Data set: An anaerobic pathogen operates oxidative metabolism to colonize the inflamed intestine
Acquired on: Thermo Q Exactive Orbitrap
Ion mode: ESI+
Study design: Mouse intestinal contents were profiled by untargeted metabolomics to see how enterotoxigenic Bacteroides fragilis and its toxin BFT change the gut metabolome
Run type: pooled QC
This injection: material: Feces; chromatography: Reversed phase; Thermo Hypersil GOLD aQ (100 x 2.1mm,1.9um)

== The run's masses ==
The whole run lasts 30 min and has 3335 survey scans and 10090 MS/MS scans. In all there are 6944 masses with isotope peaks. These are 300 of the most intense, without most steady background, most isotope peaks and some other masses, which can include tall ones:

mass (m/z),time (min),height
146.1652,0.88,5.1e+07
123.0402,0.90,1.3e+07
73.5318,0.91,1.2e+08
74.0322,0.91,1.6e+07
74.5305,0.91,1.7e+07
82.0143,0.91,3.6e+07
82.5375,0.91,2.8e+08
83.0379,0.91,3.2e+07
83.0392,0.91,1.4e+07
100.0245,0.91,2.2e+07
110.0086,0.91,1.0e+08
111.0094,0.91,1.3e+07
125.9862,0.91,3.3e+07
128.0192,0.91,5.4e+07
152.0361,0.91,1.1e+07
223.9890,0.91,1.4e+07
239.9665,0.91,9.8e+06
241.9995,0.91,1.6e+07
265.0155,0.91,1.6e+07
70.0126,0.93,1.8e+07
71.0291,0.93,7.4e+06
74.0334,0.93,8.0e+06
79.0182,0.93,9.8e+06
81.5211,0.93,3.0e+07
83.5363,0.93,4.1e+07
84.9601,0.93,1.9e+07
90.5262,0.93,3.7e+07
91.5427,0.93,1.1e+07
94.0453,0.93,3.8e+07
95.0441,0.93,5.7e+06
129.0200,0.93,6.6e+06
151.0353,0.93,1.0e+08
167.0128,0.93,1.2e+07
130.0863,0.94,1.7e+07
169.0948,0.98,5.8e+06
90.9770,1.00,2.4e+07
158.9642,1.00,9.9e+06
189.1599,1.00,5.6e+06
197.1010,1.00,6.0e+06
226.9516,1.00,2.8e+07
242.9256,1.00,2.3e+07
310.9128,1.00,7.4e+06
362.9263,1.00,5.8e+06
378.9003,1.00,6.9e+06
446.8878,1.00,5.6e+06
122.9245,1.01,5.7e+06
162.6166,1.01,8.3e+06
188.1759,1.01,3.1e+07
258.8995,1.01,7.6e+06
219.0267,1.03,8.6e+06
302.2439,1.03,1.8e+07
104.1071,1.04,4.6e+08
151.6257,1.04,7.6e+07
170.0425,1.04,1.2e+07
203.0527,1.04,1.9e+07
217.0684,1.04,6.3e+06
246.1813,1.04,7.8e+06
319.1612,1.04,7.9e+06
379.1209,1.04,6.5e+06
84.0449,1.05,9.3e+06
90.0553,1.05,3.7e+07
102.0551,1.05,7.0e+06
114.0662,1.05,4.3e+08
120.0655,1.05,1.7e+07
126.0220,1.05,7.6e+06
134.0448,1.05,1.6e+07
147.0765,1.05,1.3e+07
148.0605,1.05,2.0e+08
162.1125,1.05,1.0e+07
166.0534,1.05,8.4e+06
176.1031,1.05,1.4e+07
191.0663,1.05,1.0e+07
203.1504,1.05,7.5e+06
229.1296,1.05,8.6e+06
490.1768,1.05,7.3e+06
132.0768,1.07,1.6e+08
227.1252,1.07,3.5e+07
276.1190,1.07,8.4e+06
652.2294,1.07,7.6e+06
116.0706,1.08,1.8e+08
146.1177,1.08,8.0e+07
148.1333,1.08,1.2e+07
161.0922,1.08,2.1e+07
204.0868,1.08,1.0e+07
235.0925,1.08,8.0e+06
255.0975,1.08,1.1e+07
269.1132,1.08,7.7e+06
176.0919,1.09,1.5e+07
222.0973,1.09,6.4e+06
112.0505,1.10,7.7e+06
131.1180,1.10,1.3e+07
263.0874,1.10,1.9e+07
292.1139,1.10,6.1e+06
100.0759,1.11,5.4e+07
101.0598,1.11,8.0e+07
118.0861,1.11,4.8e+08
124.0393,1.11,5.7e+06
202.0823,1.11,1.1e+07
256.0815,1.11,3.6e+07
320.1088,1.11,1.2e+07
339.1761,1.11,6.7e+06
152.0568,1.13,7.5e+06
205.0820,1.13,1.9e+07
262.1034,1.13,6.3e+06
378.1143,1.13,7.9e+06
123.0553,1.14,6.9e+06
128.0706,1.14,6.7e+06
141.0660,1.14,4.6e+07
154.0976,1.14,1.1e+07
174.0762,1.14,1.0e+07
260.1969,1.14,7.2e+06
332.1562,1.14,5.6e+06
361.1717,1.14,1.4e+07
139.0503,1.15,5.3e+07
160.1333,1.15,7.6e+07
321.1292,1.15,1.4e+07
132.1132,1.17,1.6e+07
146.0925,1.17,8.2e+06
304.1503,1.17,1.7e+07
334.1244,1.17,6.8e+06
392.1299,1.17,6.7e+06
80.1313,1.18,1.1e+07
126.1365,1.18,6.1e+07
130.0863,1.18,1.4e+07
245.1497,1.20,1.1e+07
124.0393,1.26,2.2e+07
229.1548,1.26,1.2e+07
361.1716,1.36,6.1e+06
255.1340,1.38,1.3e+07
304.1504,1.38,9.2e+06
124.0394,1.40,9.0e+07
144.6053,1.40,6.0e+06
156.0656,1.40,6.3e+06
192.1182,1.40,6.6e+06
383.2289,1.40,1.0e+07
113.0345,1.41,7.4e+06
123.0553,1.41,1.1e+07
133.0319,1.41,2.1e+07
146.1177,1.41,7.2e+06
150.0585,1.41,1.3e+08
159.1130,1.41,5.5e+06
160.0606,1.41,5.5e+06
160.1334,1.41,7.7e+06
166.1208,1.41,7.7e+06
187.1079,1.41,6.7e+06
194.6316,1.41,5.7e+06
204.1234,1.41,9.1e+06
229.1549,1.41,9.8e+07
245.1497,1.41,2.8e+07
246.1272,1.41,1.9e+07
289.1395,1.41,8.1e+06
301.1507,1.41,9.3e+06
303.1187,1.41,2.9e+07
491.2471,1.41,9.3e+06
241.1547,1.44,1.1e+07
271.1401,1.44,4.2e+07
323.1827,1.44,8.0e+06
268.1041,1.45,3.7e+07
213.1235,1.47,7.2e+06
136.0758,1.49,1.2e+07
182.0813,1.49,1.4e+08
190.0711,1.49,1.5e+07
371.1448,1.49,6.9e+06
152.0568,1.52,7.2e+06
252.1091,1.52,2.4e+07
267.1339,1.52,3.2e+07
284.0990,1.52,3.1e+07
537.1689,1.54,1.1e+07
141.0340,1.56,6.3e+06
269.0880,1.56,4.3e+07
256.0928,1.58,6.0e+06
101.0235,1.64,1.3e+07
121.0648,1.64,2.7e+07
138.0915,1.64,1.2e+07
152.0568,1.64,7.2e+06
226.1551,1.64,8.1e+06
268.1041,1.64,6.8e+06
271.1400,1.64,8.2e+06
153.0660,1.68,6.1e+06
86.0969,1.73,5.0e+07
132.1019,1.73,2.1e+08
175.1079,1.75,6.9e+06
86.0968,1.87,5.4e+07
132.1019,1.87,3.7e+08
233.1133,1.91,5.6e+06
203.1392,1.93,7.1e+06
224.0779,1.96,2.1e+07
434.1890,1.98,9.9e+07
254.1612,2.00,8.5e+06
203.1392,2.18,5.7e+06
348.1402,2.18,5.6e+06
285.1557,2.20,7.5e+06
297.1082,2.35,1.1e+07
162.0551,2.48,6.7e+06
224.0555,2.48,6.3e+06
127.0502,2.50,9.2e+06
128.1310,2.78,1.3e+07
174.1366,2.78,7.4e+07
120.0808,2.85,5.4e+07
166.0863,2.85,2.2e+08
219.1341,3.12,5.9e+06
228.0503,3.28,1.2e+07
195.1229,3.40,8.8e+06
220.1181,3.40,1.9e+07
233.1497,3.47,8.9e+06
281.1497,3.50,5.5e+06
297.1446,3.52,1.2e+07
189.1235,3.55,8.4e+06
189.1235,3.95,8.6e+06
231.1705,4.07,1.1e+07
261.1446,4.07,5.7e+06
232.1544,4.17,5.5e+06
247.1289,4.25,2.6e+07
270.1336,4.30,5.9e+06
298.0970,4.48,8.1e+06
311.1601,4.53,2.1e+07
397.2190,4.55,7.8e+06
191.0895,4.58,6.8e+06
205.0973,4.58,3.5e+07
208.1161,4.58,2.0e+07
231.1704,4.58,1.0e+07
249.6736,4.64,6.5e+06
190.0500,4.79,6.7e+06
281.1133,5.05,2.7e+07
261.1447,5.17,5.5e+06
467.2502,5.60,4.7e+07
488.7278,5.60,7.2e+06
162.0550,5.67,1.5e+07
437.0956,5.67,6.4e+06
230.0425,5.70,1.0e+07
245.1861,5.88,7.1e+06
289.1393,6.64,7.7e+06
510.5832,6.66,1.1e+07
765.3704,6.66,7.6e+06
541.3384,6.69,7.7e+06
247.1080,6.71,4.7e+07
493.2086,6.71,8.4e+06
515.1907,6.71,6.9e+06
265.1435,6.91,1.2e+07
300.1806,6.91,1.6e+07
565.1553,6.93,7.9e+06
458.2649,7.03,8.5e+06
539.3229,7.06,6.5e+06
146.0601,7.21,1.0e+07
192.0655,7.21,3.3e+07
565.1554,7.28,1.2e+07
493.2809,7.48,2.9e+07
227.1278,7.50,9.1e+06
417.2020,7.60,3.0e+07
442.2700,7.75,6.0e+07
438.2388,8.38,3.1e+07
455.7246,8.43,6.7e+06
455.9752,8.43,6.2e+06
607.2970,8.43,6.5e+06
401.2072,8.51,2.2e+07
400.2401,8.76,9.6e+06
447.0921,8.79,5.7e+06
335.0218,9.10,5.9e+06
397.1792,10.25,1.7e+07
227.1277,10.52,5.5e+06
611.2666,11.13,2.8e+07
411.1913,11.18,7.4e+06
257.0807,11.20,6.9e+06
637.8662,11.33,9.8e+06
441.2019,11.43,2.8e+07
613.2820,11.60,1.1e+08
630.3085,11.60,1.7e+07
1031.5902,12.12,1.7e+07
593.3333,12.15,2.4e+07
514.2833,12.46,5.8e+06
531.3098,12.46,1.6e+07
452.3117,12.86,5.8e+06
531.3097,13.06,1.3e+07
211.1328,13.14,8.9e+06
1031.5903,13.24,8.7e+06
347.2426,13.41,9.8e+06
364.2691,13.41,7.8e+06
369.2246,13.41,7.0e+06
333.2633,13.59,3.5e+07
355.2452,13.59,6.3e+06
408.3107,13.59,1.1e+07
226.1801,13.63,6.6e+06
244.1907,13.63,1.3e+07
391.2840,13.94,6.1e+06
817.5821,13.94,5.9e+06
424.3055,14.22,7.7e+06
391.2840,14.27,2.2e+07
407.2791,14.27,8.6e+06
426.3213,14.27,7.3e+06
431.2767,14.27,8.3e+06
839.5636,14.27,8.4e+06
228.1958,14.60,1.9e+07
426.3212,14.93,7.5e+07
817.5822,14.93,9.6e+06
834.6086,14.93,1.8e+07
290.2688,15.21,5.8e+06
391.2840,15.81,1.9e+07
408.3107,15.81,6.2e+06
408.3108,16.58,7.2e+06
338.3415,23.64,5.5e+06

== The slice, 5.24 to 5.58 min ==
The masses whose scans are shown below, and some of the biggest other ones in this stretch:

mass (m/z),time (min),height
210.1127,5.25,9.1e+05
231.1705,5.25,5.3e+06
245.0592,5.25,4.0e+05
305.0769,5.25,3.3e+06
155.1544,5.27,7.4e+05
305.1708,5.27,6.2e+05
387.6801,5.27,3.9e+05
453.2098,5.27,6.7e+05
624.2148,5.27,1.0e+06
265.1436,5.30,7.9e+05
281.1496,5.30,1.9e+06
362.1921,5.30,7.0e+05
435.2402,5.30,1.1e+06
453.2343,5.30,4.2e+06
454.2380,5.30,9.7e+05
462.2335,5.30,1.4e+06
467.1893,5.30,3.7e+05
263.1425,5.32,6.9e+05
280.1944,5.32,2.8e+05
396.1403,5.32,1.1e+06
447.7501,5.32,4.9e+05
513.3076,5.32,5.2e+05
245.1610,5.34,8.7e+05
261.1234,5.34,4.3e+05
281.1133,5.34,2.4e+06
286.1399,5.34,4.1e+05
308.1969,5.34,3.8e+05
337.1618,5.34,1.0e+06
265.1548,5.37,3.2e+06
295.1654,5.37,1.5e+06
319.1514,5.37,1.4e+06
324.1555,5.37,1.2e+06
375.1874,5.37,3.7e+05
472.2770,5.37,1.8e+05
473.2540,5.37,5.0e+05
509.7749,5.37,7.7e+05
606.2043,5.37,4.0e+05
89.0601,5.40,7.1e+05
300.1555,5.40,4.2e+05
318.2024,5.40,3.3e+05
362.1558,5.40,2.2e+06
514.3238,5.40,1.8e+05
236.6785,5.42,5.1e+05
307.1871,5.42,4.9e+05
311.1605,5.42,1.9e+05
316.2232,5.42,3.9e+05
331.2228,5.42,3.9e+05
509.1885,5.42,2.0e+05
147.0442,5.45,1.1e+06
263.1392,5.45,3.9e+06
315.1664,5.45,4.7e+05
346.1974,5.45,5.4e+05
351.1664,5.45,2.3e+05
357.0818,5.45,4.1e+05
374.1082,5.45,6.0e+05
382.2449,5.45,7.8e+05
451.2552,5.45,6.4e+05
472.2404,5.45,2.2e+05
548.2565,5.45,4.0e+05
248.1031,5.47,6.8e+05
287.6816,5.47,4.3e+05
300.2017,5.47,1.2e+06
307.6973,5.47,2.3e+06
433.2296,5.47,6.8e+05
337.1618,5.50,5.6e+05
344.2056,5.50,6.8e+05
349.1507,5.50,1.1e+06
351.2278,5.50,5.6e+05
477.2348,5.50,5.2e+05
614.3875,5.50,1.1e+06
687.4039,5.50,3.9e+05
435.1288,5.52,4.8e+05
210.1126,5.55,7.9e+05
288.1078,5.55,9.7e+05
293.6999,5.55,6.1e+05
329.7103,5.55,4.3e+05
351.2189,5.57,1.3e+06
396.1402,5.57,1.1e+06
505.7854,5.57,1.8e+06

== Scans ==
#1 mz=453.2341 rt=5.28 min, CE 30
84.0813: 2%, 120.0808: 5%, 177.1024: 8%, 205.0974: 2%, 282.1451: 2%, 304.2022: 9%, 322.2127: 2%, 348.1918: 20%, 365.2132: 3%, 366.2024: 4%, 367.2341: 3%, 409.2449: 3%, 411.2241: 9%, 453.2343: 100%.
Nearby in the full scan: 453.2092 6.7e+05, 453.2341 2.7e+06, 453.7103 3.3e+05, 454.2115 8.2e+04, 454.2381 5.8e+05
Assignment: Tentative composition C21H33N4O7+.
Peaks: 453.2343 precursor | 411.2241 C19H31N4O6+ | 409.2449 C20H33N4O5+ | 367.2341 C18H31N4O4+ | 366.2024 C18H28N3O5+ | 348.1918 C18H26N3O4+ | 322.2127 C17H28N3O3+ | 304.2022 C17H26N3O2+ | 282.1451 C13H20N3O4+ | 205.0974 C11H13N2O2+ | 177.1024 C10H13N2O+ | 120.0808 C8H10N+ | 84.0813 C5H10N+

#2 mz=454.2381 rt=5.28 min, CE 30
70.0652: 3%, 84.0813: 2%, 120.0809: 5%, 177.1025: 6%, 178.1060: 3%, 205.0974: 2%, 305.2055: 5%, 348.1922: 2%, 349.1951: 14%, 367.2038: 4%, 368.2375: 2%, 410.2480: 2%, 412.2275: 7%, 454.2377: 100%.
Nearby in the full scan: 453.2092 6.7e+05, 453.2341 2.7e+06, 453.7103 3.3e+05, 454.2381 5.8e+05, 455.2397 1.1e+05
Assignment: Tentative composition C21H33N4O7+. The selected precursor is its M+1 isotope peak.

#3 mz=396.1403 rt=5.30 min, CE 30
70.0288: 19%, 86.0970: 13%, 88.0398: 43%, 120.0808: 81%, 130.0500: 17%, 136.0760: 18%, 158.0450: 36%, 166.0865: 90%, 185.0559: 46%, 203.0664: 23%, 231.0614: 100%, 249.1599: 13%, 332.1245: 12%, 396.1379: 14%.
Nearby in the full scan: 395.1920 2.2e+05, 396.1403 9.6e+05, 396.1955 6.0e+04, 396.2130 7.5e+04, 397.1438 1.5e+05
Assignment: Likely formula C17H21N3O8 ([M+H]+, ion C17H22N3O8+).
Possible structures for C17H21N3O8 [M+H]+ (probability): NC(CC(=O)NC(CC(=O)O)C(=O)NC(Cc1ccccc1)C(=O)O)C(=O)O 0.20 | Asp-Asp-Phe, NC(CC(=O)O)C(=O)NC(CC(=O)O)C(=O)NC(Cc1ccccc1)C(=O)O 0.16 | none of these 0.64
Peaks: 396.1379 precursor | 332.1245 C16H18N3O5+ | 249.1599 C14H21N2O2+ | 231.0614 C8H11N2O6+ | 203.0664 C7H11N2O5+ | 185.0559 C7H9N2O4+ | 166.0865 C9H12NO2+ | 158.0450 C6H8NO4+ | 136.0760 C8H10NO+ | 130.0500 C5H8NO3+ | 120.0808 C8H10N+ | 88.0398 C3H6NO2+ | 86.0970 C5H12N+ | 70.0288 C3H4NO+

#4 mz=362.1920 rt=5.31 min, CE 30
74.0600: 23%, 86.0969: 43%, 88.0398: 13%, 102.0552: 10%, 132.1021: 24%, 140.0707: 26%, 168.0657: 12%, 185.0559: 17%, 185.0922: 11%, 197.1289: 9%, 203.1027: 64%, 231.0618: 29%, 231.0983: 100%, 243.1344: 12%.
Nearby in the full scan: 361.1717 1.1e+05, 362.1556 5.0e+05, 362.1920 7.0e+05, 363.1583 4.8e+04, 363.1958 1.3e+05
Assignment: Likely formula C15H27N3O7 ([M+H]+, ion C15H28N3O7+).
Possible structures for C15H27N3O7 [M+H]+ (probability): Thr-Glu-Leu, CC(C)CC(NC(=O)C(CCC(=O)O)NC(=O)C(N)C(C)O)C(=O)O 0.25 | Thr-Glu-Ile, CCC(C)C(NC(=O)C(CCC(=O)O)NC(=O)C(N)C(C)O)C(=O)O 0.09 | none of these 0.66
Peaks: 243.1344 C11H19N2O4+ | 231.0983 C9H15N2O5+ | 231.0618 C8H11N2O6+ | 203.1027 C8H15N2O4+ | 197.1289 C10H17N2O2+ | 185.0922 C8H13N2O3+ | 185.0559 C7H9N2O4+ | 168.0657 C8H10NO3+ | 140.0707 C7H10NO2+ | 132.1021 C6H14NO2+ | 102.0552 C4H8NO2+ | 88.0398 C3H6NO2+ | 86.0969 C5H12N+ | 74.0600 C3H8NO+

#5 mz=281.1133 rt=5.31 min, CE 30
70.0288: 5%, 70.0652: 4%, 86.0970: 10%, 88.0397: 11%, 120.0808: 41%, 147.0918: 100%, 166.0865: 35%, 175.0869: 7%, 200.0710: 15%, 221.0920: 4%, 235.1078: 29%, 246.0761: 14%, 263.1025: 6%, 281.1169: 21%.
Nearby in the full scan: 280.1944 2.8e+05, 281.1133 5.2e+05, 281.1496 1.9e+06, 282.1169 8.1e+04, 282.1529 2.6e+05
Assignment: Tentatively Asp-Phe, NC(CC(=O)O)C(=O)NC(Cc1ccccc1)C(=O)O or a related isomer (C13H16N2O5, [M+H]+). Class: Carboxylic acids and derivatives. A better scan would help confirm this. The spectrum may be mixed.
Peaks: 263.1025 C13H15N2O4+ | 246.0761 C13H12NO4+ | 235.1078 C12H15N2O3+ | 200.0710 C12H10NO2+ | 175.0869 C10H11N2O+ | 166.0865 C9H12NO2+ | 147.0918 C9H11N2+ | 120.0808 C8H10N+ | 88.0397 C3H6NO2+ | 86.0970 C5H12N+ | 70.0652 C4H8N+ | 70.0288 C3H4NO+

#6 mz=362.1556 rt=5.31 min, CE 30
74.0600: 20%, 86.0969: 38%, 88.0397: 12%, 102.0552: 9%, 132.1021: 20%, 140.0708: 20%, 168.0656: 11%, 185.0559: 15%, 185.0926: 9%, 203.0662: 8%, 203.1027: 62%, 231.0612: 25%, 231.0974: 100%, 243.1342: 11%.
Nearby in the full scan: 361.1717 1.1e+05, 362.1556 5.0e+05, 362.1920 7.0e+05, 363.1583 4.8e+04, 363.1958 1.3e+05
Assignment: Likely formula C14H23N3O8 ([M+H]+, ion C14H24N3O8+).
Possible structures for C14H23N3O8 [M+H]+ (probability): Asp-Asp-Ile, CCC(C)C(NC(=O)C(CC(=O)O)NC(=O)C(N)CC(=O)O)C(=O)O 0.05 | Asp-Asp-Leu, CC(C)CC(NC(=O)C(CC(=O)O)NC(=O)C(N)CC(=O)O)C(=O)O 0.05 | none of these 0.90
Peaks: 243.1342 C11H19N2O4+ | 231.0974 C9H15N2O5+ | 231.0612 C8H11N2O6+ | 203.1027 C8H15N2O4+ | 203.0662 C7H11N2O5+ | 185.0926 C8H13N2O3+ | 185.0559 C7H9N2O4+ | 168.0656 C8H10NO3+ | 140.0708 C7H10NO2+ | 132.1021 C6H14NO2+ | 102.0552 C4H8NO2+ | 88.0397 C3H6NO2+ | 86.0969 C5H12N+ | 74.0600 C3H8NO+

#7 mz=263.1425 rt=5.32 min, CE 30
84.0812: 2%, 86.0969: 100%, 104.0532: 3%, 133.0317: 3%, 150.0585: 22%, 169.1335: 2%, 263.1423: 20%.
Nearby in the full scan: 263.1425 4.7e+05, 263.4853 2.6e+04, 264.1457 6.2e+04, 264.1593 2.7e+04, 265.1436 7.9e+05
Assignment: Tentative composition C11H23N2O3S+. The call may need more than this one scan.
Possible structures for C11H22N2O3S [M+H]+ (probability): Leu-met, CSCCC(NC(=O)C(N)CC(C)C)C(=O)O 0.12 | H-Ile-Met-OH, CCC(C)C(N)C(=O)NC(CCSC)C(=O)O 0.04 | none of these 0.84
Peaks: 263.1423 precursor | 150.0585 C5H12NO2S+ | 86.0969 C5H12N+

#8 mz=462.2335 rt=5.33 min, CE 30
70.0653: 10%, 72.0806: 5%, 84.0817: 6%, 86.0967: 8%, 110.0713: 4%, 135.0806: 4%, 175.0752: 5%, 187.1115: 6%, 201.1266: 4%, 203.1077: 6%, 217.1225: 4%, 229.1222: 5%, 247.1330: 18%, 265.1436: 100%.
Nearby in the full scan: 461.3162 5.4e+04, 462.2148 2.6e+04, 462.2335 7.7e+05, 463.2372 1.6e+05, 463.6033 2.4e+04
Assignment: Tentatively dihydrophaseic acid 4-O-glucoside, CC(C=CC1(O)C2(C)COC1(C)CC(OC1OC(CO)C(O)C(O)C1O)C2)=CC(=O)O or a related isomer (C21H32O10, [M+NH4]+). Class: Prenol lipids.
Peaks: 265.1436 C15H21O4+ | 247.1330 C15H19O3+ | 229.1222 C15H17O2+ | 203.1077 C13H15O2+ | 201.1266 C14H17O+ | 187.1115 C13H15O+ | 175.0752 C11H11O2+ | 135.0806 C9H11O+

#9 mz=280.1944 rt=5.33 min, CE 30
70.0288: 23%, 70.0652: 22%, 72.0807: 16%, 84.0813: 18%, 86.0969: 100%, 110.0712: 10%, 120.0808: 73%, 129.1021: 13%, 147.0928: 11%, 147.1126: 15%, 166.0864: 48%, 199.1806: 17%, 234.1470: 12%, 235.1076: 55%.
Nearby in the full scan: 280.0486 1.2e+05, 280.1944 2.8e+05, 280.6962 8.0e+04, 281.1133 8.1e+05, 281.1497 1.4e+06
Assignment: Fragments with one fitting formula: 86.0969 C5H12N+, 72.0807 C4H10N+, 70.0652 C4H8N+, 70.0288 C3H4NO+.

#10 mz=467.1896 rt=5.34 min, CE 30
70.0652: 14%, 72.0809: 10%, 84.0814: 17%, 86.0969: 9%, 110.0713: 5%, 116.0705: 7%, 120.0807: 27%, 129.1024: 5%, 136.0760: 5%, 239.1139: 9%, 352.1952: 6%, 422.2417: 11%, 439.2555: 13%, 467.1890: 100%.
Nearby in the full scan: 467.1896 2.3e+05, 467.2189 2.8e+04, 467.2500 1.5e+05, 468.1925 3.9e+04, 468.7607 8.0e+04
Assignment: Comes out with scan 8, and together they fit one molecule, C21H32O10, as [M+NH4]+ there and [M+Na]+ here. Going by this scan only: Fragments with one fitting formula: 136.0760 C8H10NO+, 129.1024 C6H13N2O+, 120.0807 C8H10N+, 116.0705 C5H10NO2+, 110.0713 C5H8N3+, 86.0969 C5H12N+, 84.0814 C5H10N+, 72.0809 C4H10N+, 70.0652 C4H8N+.

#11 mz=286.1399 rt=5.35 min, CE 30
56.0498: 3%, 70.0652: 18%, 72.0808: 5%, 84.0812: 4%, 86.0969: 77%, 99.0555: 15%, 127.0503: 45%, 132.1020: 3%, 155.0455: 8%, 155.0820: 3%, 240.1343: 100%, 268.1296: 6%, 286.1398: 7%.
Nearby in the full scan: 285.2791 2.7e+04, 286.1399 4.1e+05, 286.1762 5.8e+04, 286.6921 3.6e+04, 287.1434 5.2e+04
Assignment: Tentative composition C12H20N3O5+.
Peaks: 286.1398 precursor | 268.1296 C12H18N3O4+ | 240.1343 C11H18N3O3+ | 155.0455 C6H7N2O3+ | 127.0503 C5H7N2O2+ | 99.0555 C4H7N2O+ | 86.0969 C5H12N+ | 84.0812 C5H10N+ | 72.0808 C4H10N+ | 70.0652 C4H8N+

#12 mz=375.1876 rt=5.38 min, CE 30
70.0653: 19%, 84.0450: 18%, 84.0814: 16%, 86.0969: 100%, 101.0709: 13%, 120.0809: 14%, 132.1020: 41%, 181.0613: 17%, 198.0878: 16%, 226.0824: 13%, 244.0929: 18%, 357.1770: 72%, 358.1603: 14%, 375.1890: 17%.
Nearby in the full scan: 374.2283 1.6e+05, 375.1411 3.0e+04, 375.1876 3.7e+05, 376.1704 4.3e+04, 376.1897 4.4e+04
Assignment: Tentatively Gln-Asp-Ile, CCC(C)C(NC(=O)C(CC(=O)O)NC(=O)C(N)CCC(N)=O)C(=O)O or a related isomer (C15H26N4O7, [M+H]+). Class: Carboxylic acids and derivatives.
Peaks: 375.1890 precursor | 358.1603 C15H24N3O7+ | 357.1770 C15H25N4O6+ | 244.0929 C9H14N3O5+ | 226.0824 C9H12N3O4+ | 198.0878 C8H12N3O3+ | 181.0613 C8H9N2O3+ | 132.1020 C6H14NO2+ | 120.0809 C8H10N+ | 101.0709 C4H9N2O+ | 86.0969 C5H12N+ | 84.0814 C5H10N+ | 84.0450 C4H6NO+ | 70.0653 C4H8N+

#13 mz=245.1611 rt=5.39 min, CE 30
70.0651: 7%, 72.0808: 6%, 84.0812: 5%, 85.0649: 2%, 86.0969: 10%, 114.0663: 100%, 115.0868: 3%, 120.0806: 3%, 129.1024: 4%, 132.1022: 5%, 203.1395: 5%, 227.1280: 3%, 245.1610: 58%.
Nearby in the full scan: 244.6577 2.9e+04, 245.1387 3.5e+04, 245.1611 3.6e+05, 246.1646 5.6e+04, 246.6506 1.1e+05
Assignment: Likely formula C10H20N4O3 ([M+H]+, ion C10H21N4O3+). Class: Carboxylic acids and derivatives.
Possible structures for C10H20N4O3 [M+H]+ (probability): CCC(C)C(NC(=O)CN(C)C(=N)N)C(=O)O 0.11 | CC(C)CC(NC(=O)CN(C)C(=N)N)C(=O)O 0.10 | none of these 0.79
Peaks: 245.1610 precursor | 203.1395 C9H19N2O3+ | 132.1022 C6H14NO2+ | 129.1024 C6H13N2O+ | 114.0663 C4H8N3O+ | 86.0969 C5H12N+ | 84.0812 C5H10N+ | 72.0808 C4H10N+ | 70.0651 C4H8N+

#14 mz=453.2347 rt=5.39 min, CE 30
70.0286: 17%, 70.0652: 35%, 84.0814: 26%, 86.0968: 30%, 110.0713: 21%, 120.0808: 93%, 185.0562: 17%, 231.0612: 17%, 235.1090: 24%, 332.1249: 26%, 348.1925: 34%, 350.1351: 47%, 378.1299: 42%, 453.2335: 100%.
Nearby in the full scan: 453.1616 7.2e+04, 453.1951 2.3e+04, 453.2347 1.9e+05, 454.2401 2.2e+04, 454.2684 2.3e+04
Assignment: Tentative composition C21H33N4O7+.
Peaks: 453.2335 precursor | 350.1351 C16H20N3O6+ | 348.1925 C18H26N3O4+ | 332.1249 C18H20O6+• | 231.0612 C8H11N2O6+ | 185.0562 C7H9N2O4+ | 120.0808 C8H10N+ | 110.0713 C5H8N3+ | 86.0968 C5H12N+ | 84.0814 C5H10N+ | 70.0652 C4H8N+ | 70.0286 C3H4NO+

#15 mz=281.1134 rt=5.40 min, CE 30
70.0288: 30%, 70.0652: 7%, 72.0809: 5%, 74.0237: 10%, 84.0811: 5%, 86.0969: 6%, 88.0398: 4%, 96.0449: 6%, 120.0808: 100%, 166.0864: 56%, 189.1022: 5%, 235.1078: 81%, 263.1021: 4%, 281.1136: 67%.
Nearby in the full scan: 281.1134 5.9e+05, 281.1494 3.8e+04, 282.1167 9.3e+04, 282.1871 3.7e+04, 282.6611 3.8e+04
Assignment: [M+H]+ of C13H16N2O5; probably Asp-Phe, NC(CC(=O)O)C(=O)NC(Cc1ccccc1)C(=O)O or a near isomer. Class: Carboxylic acids and derivatives.
Peaks: 281.1136 precursor | 263.1021 C13H15N2O4+ | 235.1078 C12H15N2O3+ | 189.1022 C11H13N2O+ | 166.0864 C9H12NO2+ | 120.0808 C8H10N+ | 96.0449 C5H6NO+ | 86.0969 C5H12N+ | 84.0811 C5H10N+ | 74.0237 C2H4NO2+ | 72.0809 C4H10N+ | 70.0652 C4H8N+ | 70.0288 C3H4NO+

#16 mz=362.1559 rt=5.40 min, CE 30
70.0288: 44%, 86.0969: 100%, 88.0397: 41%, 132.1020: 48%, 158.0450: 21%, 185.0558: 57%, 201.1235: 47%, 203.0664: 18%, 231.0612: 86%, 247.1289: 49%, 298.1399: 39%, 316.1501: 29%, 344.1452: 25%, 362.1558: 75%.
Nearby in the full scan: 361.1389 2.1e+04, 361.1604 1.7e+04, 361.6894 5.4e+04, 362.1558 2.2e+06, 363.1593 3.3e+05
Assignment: Likely formula C14H23N3O8 ([M+H]+, ion C14H24N3O8+). Class: Peptidomimetics.
Possible structures for C14H23N3O8 [M+H]+ (probability): Asp-Asp-Ile, CCC(C)C(NC(=O)C(CC(=O)O)NC(=O)C(N)CC(=O)O)C(=O)O 0.12 | Asp-Asp-Leu, CC(C)CC(NC(=O)C(CC(=O)O)NC(=O)C(N)CC(=O)O)C(=O)O 0.11 | none of these 0.77
Peaks: 362.1558 precursor | 344.1452 C14H22N3O7+ | 316.1501 C13H22N3O6+ | 298.1399 C13H20N3O5+ | 247.1289 C10H19N2O5+ | 231.0612 C8H11N2O6+ | 203.0664 C7H11N2O5+ | 201.1235 C9H17N2O3+ | 185.0558 C7H9N2O4+ | 158.0450 C6H8NO4+ | 132.1020 C6H14NO2+ | 88.0397 C3H6NO2+ | 86.0969 C5H12N+ | 70.0288 C3H4NO+

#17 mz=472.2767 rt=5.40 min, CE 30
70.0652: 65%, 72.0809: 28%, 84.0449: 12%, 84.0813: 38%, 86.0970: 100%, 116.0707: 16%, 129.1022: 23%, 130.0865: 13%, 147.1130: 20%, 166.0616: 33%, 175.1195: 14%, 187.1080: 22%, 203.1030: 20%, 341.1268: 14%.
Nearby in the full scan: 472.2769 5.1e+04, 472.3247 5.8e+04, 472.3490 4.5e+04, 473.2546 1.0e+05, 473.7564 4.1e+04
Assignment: Likely formula C21H37N5O7 ([M+H]+, ion C21H38N5O7+). Class: Polypeptides. A better scan would help confirm this. The spectrum may be mixed.
Peaks: 203.1030 C8H15N2O4+ | 187.1080 C8H15N2O3+ | 175.1195 C6H15N4O2+ | 166.0616 C7H8N3O2+ | 147.1130 C6H15N2O2+ | 130.0865 C6H12NO2+ | 129.1022 C6H13N2O+ | 116.0707 C5H10NO2+ | 86.0970 C5H12N+ | 84.0813 C5H10N+ | 84.0449 C4H6NO+ | 72.0809 C4H10N+ | 70.0652 C4H8N+

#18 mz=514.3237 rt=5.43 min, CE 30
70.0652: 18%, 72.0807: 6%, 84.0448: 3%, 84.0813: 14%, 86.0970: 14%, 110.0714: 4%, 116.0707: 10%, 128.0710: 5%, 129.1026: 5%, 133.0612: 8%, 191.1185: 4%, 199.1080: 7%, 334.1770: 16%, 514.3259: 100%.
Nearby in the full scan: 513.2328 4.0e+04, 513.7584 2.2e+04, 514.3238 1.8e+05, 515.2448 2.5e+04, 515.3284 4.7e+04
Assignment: Fragments with one fitting formula: 129.1026 C6H13N2O+, 128.0710 C6H10NO2+, 116.0707 C5H10NO2+, 110.0714 C5H8N3+, 86.0970 C5H12N+, 84.0813 C5H10N+, 84.0448 C4H6NO+, 72.0807 C4H10N+, 70.0652 C4H8N+. Ranked ion formulas (unconfirmed): C24H44N5O7+ 0.30.

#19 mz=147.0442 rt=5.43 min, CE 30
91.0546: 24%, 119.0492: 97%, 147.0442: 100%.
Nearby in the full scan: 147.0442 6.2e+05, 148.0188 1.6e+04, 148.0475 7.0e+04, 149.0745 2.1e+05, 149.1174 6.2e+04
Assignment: Ion formula C9H7O2+; adduct and structure open.
Peaks: 147.0442 precursor | 119.0492 C8H7O+ | 91.0546 C7H7+

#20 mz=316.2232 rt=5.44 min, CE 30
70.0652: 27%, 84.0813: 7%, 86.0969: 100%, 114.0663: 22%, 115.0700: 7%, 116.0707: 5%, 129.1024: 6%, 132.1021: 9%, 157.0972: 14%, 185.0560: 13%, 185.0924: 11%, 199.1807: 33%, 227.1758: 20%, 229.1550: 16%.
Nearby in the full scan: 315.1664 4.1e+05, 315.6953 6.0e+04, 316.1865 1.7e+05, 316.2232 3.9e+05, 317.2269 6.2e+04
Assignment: Likely formula C15H29N3O4 ([M+H]+, ion C15H30N3O4+).
Peaks: 229.1550 C11H21N2O3+ | 227.1758 C12H23N2O2+ | 199.1807 C11H23N2O+ | 185.0924 C8H13N2O3+ | 157.0972 C7H13N2O2+ | 132.1021 C6H14NO2+ | 129.1024 C6H13N2O+ | 114.0663 C4H8N3O+ | 86.0969 C5H12N+ | 84.0813 C5H10N+ | 70.0652 C4H8N+

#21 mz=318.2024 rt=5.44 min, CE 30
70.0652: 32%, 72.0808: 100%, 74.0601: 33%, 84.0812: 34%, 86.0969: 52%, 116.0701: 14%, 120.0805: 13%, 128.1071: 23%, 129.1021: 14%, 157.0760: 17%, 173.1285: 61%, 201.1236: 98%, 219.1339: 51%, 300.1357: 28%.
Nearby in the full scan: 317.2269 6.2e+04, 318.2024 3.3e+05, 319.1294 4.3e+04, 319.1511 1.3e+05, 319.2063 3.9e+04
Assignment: Likely formula C14H27N3O5 ([M+H]+, ion C14H28N3O5+).
Possible structures for C14H27N3O5 [M+H]+ (probability): Val-Thr-Val, CC(C)C(N)C(=O)NC(C(=O)NC(C(=O)O)C(C)C)C(C)O 0.26 | none of these 0.74
Peaks: 219.1339 C9H19N2O4+ | 201.1236 C9H17N2O3+ | 173.1285 C8H17N2O2+ | 157.0760 C10H9N2+ | 129.1021 C6H13N2O+ | 128.1071 C7H14NO+ | 120.0805 C8H10N+ | 116.0701 C5H10NO2+ | 86.0969 C5H12N+ | 84.0812 C5H10N+ | 74.0601 C3H8NO+ | 72.0808 C4H10N+ | 70.0652 C4H8N+

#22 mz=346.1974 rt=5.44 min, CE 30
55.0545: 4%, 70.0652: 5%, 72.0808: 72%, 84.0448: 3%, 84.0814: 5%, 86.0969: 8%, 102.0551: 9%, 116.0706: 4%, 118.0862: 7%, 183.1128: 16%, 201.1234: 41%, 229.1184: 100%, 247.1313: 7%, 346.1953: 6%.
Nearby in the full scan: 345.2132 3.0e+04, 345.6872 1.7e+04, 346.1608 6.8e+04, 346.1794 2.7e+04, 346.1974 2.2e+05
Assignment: Likely formula C15H27N3O6 ([M+H]+, ion C15H28N3O6+).
Possible structures for C15H27N3O6 [M+H]+ (probability): Val-Glu-Val, CC(C)C(N)C(=O)NC(CCC(=O)O)C(=O)NC(C(=O)O)C(C)C 0.28 | Glu-Val-Val, CC(C)C(NC(=O)C(NC(=O)C(N)CCC(=O)O)C(C)C)C(=O)O 0.10 | none of these 0.62
Peaks: 346.1953 precursor | 229.1184 C10H17N2O4+ | 201.1234 C9H17N2O3+ | 183.1128 C9H15N2O2+ | 118.0862 C5H12NO2+ | 116.0706 C5H10NO2+ | 102.0551 C4H8NO2+ | 86.0969 C5H12N+ | 84.0814 C5H10N+ | 72.0808 C4H10N+ | 70.0652 C4H8N+

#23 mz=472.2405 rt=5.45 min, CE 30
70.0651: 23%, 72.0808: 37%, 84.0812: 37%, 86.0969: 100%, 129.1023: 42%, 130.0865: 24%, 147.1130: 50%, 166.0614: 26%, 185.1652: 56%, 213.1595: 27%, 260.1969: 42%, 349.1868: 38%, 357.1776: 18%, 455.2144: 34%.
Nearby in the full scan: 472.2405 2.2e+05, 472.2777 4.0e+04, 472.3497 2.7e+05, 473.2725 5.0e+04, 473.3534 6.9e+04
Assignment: Likely formula C20H33N5O8 ([M+H]+, ion C20H34N5O8+).
Peaks: 455.2144 C20H31N4O8+ | 357.1776 C15H25N4O6+ | 260.1969 C12H26N3O3+ | 213.1595 C11H21N2O2+ | 185.1652 C10H21N2O+ | 166.0614 C7H8N3O2+ | 147.1130 C6H15N2O2+ | 130.0865 C6H12NO2+ | 129.1023 C6H13N2O+ | 86.0969 C5H12N+ | 84.0812 C5H10N+ | 72.0808 C4H10N+ | 70.0651 C4H8N+

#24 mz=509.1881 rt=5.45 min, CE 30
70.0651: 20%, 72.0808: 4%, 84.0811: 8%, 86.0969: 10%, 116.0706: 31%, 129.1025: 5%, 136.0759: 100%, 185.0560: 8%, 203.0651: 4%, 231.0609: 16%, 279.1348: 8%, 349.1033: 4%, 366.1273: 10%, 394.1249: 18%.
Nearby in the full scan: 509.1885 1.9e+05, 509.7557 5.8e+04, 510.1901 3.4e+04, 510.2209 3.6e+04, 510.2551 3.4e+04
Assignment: Likely formula C22H28N4O10 ([M+H]+, ion C22H29N4O10+).
Possible structures for C22H28N4O10 [M+H]+ (probability): NC(CC(=O)O)C(=O)NC(CC(=O)O)C(=O)NC(Cc1ccc(O)cc1)C(=O)N1CCCC1C(=O)O (in silico) 0.22 | none of these 0.78
Peaks: 394.1249 C17H20N3O8+ | 349.1033 C16H17N2O7+ | 279.1348 C14H19N2O4+ | 231.0609 C8H11N2O6+ | 185.0560 C7H9N2O4+ | 136.0759 C8H10NO+ | 129.1025 C6H13N2O+ | 116.0706 C5H10NO2+ | 86.0969 C5H12N+ | 84.0811 C5H10N+ | 72.0808 C4H10N+ | 70.0651 C4H8N+

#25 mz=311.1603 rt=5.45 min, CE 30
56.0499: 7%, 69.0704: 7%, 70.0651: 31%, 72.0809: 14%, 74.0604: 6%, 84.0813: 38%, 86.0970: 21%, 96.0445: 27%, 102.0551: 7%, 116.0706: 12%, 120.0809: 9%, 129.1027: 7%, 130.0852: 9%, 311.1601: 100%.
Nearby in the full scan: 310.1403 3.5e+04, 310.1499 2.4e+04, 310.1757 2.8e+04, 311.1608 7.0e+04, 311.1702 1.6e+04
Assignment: Ranked ion formulas (unconfirmed): C15H23N2O5+ 0.83. Top candidate: [M+H]+ of C15H22N2O5. Under C15H23N2O5+: assigned ions: 129.1027 C6H13N2O+, 120.0809 C8H10N+, 116.0706 C5H10NO2+, 102.0551 C4H8NO2+, 96.0445 C5H6NO+, 86.0970 C5H12N+, 84.0813 C5H10N+, 74.0604 C3H8NO+, 72.0809 C4H10N+, 70.0651 C4H8N+, 69.0704 C5H9+, 56.0499 C3H6N+.

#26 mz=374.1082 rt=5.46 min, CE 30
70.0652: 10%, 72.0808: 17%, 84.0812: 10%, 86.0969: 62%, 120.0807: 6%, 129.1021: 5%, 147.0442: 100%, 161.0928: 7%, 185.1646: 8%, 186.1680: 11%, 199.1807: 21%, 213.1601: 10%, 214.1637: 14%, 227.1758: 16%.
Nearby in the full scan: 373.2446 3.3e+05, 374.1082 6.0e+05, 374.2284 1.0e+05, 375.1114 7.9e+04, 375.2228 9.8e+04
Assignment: Ion formula C15H20NO10+; adduct and structure open.
Peaks: 147.0442 C9H7O2+

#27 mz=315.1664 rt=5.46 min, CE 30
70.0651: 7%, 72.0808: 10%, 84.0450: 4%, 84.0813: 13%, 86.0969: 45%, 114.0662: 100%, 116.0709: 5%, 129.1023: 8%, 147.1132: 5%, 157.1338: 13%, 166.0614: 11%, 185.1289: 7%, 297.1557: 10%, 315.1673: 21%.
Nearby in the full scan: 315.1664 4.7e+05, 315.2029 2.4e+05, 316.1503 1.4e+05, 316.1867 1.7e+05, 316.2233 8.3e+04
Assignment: Ion C13H23N4O5+; neutral C13H22N4O5, RDBE 5; structure open.
Peaks: 315.1673 precursor | 297.1557 C13H21N4O4+ | 185.1289 C9H17N2O2+ | 166.0614 C7H8N3O2+ | 157.1338 C8H17N2O+ | 147.1132 C6H15N2O2+ | 129.1023 C6H13N2O+ | 114.0662 C4H8N3O+ | 86.0969 C5H12N+ | 84.0813 C5H10N+ | 72.0808 C4H10N+ | 70.0651 C4H8N+

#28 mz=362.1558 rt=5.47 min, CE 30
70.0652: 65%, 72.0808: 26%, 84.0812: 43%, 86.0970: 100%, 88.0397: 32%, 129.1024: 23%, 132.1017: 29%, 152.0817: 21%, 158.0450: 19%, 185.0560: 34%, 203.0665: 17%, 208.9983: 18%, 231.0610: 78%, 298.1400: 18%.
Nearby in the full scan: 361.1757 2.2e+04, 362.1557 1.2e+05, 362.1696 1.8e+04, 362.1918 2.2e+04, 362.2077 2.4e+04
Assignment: Likely formula C14H23N3O8 ([M+H]+, ion C14H24N3O8+). Class: Polypeptides.
Possible structures for C14H23N3O8 [M+H]+ (probability): Asp-Asp-Ile, CCC(C)C(NC(=O)C(CC(=O)O)NC(=O)C(N)CC(=O)O)C(=O)O 0.15 | Asp-Asp-Leu, CC(C)CC(NC(=O)C(CC(=O)O)NC(=O)C(N)CC(=O)O)C(=O)O 0.14 | none of these 0.71
Peaks: 298.1400 C13H20N3O5+ | 231.0610 C8H11N2O6+ | 203.0665 C7H11N2O5+ | 185.0560 C7H9N2O4+ | 158.0450 C6H8NO4+ | 152.0817 C7H10N3O+ | 132.1017 C6H14NO2+ | 129.1024 C6H13N2O+ | 88.0397 C3H6NO2+ | 86.0970 C5H12N+ | 84.0812 C5H10N+ | 72.0808 C4H10N+ | 70.0652 C4H8N+

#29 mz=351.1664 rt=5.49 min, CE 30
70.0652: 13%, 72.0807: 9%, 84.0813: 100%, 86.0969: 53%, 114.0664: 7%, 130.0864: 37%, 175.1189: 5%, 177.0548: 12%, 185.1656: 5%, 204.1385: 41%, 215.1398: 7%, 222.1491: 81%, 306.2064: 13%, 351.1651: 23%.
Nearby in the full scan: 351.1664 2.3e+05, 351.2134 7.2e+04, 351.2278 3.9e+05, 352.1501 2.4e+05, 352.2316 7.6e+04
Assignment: Ranked ion formulas (unconfirmed): C16H23N4O5+ 0.64. Top candidate: [M+H]+ of C16H22N4O5. Under C16H23N4O5+: assigned ions: 222.1491 C13H20NO2+, 215.1398 C10H19N2O3+, 204.1385 C13H18NO+, 177.0548 C10H9O3+, 175.1189 C6H15N4O2+, 130.0864 C6H12NO2+, 114.0664 C4H8N3O+, 86.0969 C5H12N+, 84.0813 C5H10N+, 72.0807 C4H10N+, 70.0652 C4H8N+. The spectrum may be mixed.

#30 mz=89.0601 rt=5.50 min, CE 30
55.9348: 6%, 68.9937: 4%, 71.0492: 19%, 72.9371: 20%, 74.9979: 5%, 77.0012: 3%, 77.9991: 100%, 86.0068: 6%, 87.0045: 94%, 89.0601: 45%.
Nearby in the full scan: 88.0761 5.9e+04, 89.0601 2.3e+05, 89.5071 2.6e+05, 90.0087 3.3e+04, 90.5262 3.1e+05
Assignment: Fragments with one fitting formula: 71.0492 C4H7O+. The spectrum may be mixed.

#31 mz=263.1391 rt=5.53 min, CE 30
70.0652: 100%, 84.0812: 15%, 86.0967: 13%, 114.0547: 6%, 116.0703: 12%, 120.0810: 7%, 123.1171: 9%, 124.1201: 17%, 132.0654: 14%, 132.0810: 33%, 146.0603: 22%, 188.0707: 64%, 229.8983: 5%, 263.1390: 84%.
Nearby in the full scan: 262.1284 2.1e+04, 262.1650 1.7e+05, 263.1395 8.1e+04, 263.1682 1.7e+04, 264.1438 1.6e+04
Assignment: Likely formula C14H18N2O3 ([M+H]+, ion C14H19N2O3+).
Peaks: 263.1390 precursor | 188.0707 C11H10NO2+ | 146.0603 C9H8NO+ | 132.0810 C9H10N+ | 132.0654 C5H10NO3+ | 123.1171 C9H15+ | 120.0810 C8H10N+ | 116.0703 C5H10NO2+ | 114.0547 C5H8NO2+ | 86.0967 C5H12N+ | 84.0812 C5H10N+ | 70.0652 C4H8N+

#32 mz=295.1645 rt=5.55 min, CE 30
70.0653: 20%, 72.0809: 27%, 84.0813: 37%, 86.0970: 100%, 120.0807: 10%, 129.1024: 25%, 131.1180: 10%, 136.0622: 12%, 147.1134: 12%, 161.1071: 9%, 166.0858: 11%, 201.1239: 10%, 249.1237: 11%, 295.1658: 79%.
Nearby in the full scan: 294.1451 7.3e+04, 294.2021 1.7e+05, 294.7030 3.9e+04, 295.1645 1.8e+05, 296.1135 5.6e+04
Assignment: Likely formula C15H22N2O4 ([M+H]+, ion C15H23N2O4+). A better scan would help confirm this.
Possible structures for C15H22N2O4 [M+H]+ (probability): CC(=O)NCCCCNC(=O)CCc1ccc(O)c(O)c1 (in silico) 0.20 | none of these 0.80
Peaks: 295.1658 precursor | 249.1237 C13H17N2O3+ | 201.1239 C9H17N2O3+ | 166.0858 C9H12NO2+ | 161.1071 C10H13N2+ | 147.1134 C6H15N2O2+ | 131.1180 C6H15N2O+ | 129.1024 C6H13N2O+ | 120.0807 C8H10N+ | 86.0970 C5H12N+ | 84.0813 C5H10N+ | 72.0809 C4H10N+ | 70.0653 C4H8N+

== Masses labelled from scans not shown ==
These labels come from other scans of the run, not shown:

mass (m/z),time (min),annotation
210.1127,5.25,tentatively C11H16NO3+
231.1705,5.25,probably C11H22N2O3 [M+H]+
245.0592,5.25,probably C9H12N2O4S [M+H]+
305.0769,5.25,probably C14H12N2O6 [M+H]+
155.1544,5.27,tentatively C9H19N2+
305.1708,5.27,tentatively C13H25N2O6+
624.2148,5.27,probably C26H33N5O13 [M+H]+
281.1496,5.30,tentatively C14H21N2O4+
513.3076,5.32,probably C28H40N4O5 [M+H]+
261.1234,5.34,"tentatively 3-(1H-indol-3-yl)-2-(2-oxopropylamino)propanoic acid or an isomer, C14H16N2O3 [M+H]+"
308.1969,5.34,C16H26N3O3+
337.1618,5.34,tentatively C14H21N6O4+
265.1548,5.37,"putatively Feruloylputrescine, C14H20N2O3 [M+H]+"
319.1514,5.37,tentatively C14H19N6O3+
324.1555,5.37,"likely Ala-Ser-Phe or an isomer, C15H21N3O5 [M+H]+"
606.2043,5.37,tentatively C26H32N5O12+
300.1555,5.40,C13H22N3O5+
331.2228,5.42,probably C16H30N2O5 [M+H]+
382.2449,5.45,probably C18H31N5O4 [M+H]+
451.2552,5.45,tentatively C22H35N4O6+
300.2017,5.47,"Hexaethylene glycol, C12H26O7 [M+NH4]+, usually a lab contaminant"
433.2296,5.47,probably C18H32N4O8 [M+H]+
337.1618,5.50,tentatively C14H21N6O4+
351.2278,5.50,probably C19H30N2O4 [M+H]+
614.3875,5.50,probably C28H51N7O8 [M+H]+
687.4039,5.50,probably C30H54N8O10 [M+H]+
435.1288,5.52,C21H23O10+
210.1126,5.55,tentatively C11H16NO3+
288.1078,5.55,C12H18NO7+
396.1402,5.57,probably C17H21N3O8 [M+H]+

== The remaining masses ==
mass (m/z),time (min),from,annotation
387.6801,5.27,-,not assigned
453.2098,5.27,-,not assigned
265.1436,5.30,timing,probably an in-source fragment of the molecule that gives 462.2335 (tentatively dihydrophaseic acid 4-O-glucoside or an isomer)
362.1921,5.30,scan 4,probably C15H27N3O7 [M+H]+
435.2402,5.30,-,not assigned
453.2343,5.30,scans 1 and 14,tentatively C21H33N4O7+
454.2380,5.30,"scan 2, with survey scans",probably an isotope peak of 453.2343
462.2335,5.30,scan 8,"tentatively dihydrophaseic acid 4-O-glucoside or an isomer, C21H32O10 [M+NH4]+"
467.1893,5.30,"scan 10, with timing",probably [M+Na]+ of the molecule that gives 462.2335 (tentatively dihydrophaseic acid 4-O-glucoside or an isomer)
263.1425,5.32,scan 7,tentatively C11H23N2O3S+
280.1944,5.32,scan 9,not assigned
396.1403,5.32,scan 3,probably C17H21N3O8 [M+H]+
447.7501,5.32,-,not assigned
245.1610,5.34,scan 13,probably C10H20N4O3 [M+H]+
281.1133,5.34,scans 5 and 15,"likely Asp-Phe or an isomer, C13H16N2O5 [M+H]+"
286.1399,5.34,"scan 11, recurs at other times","tentatively C12H20N3O5+ (perhaps background, or a peak's tail)"
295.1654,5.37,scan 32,probably C15H22N2O4 [M+H]+
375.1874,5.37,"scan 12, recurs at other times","tentatively Gln-Asp-Ile or an isomer, C15H26N4O7 [M+H]+ (perhaps background, or a peak's tail)"
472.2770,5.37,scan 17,probably C21H37N5O7 [M+H]+ (the spectrum may be mixed)
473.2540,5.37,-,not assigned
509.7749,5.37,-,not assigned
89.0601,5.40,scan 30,not assigned
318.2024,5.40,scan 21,probably C14H27N3O5 [M+H]+
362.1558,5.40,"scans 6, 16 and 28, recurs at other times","probably C14H23N3O8 [M+H]+ (perhaps background, or a peak's tail)"
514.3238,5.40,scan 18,not assigned
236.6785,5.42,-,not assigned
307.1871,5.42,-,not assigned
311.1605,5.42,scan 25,not assigned
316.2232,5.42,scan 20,probably C15H29N3O4 [M+H]+
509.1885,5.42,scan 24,probably C22H28N4O10 [M+H]+
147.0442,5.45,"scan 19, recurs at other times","C9H7O2+ (perhaps background, or a peak's tail)"
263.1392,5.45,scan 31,probably C14H18N2O3 [M+H]+
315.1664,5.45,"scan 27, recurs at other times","C13H23N4O5+ (perhaps background, or a peak's tail)"
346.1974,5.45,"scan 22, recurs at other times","probably C15H27N3O6 [M+H]+ (perhaps background, or a peak's tail)"
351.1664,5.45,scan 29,not assigned
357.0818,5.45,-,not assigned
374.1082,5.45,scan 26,C15H20NO10+
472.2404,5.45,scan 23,probably C20H33N5O8 [M+H]+
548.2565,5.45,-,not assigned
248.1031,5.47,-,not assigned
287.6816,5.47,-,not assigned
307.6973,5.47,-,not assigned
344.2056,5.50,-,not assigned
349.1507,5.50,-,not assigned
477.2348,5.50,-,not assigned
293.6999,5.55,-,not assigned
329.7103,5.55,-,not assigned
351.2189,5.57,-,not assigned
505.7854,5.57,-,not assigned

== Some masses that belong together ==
- At 5.30 min, 3 masses probably come from one molecule, tentatively dihydrophaseic acid 4-O-glucoside or an isomer (C21H32O10): 462.2335 [M+NH4]+, 467.1893 [M+Na]+ and 265.1436 fragment.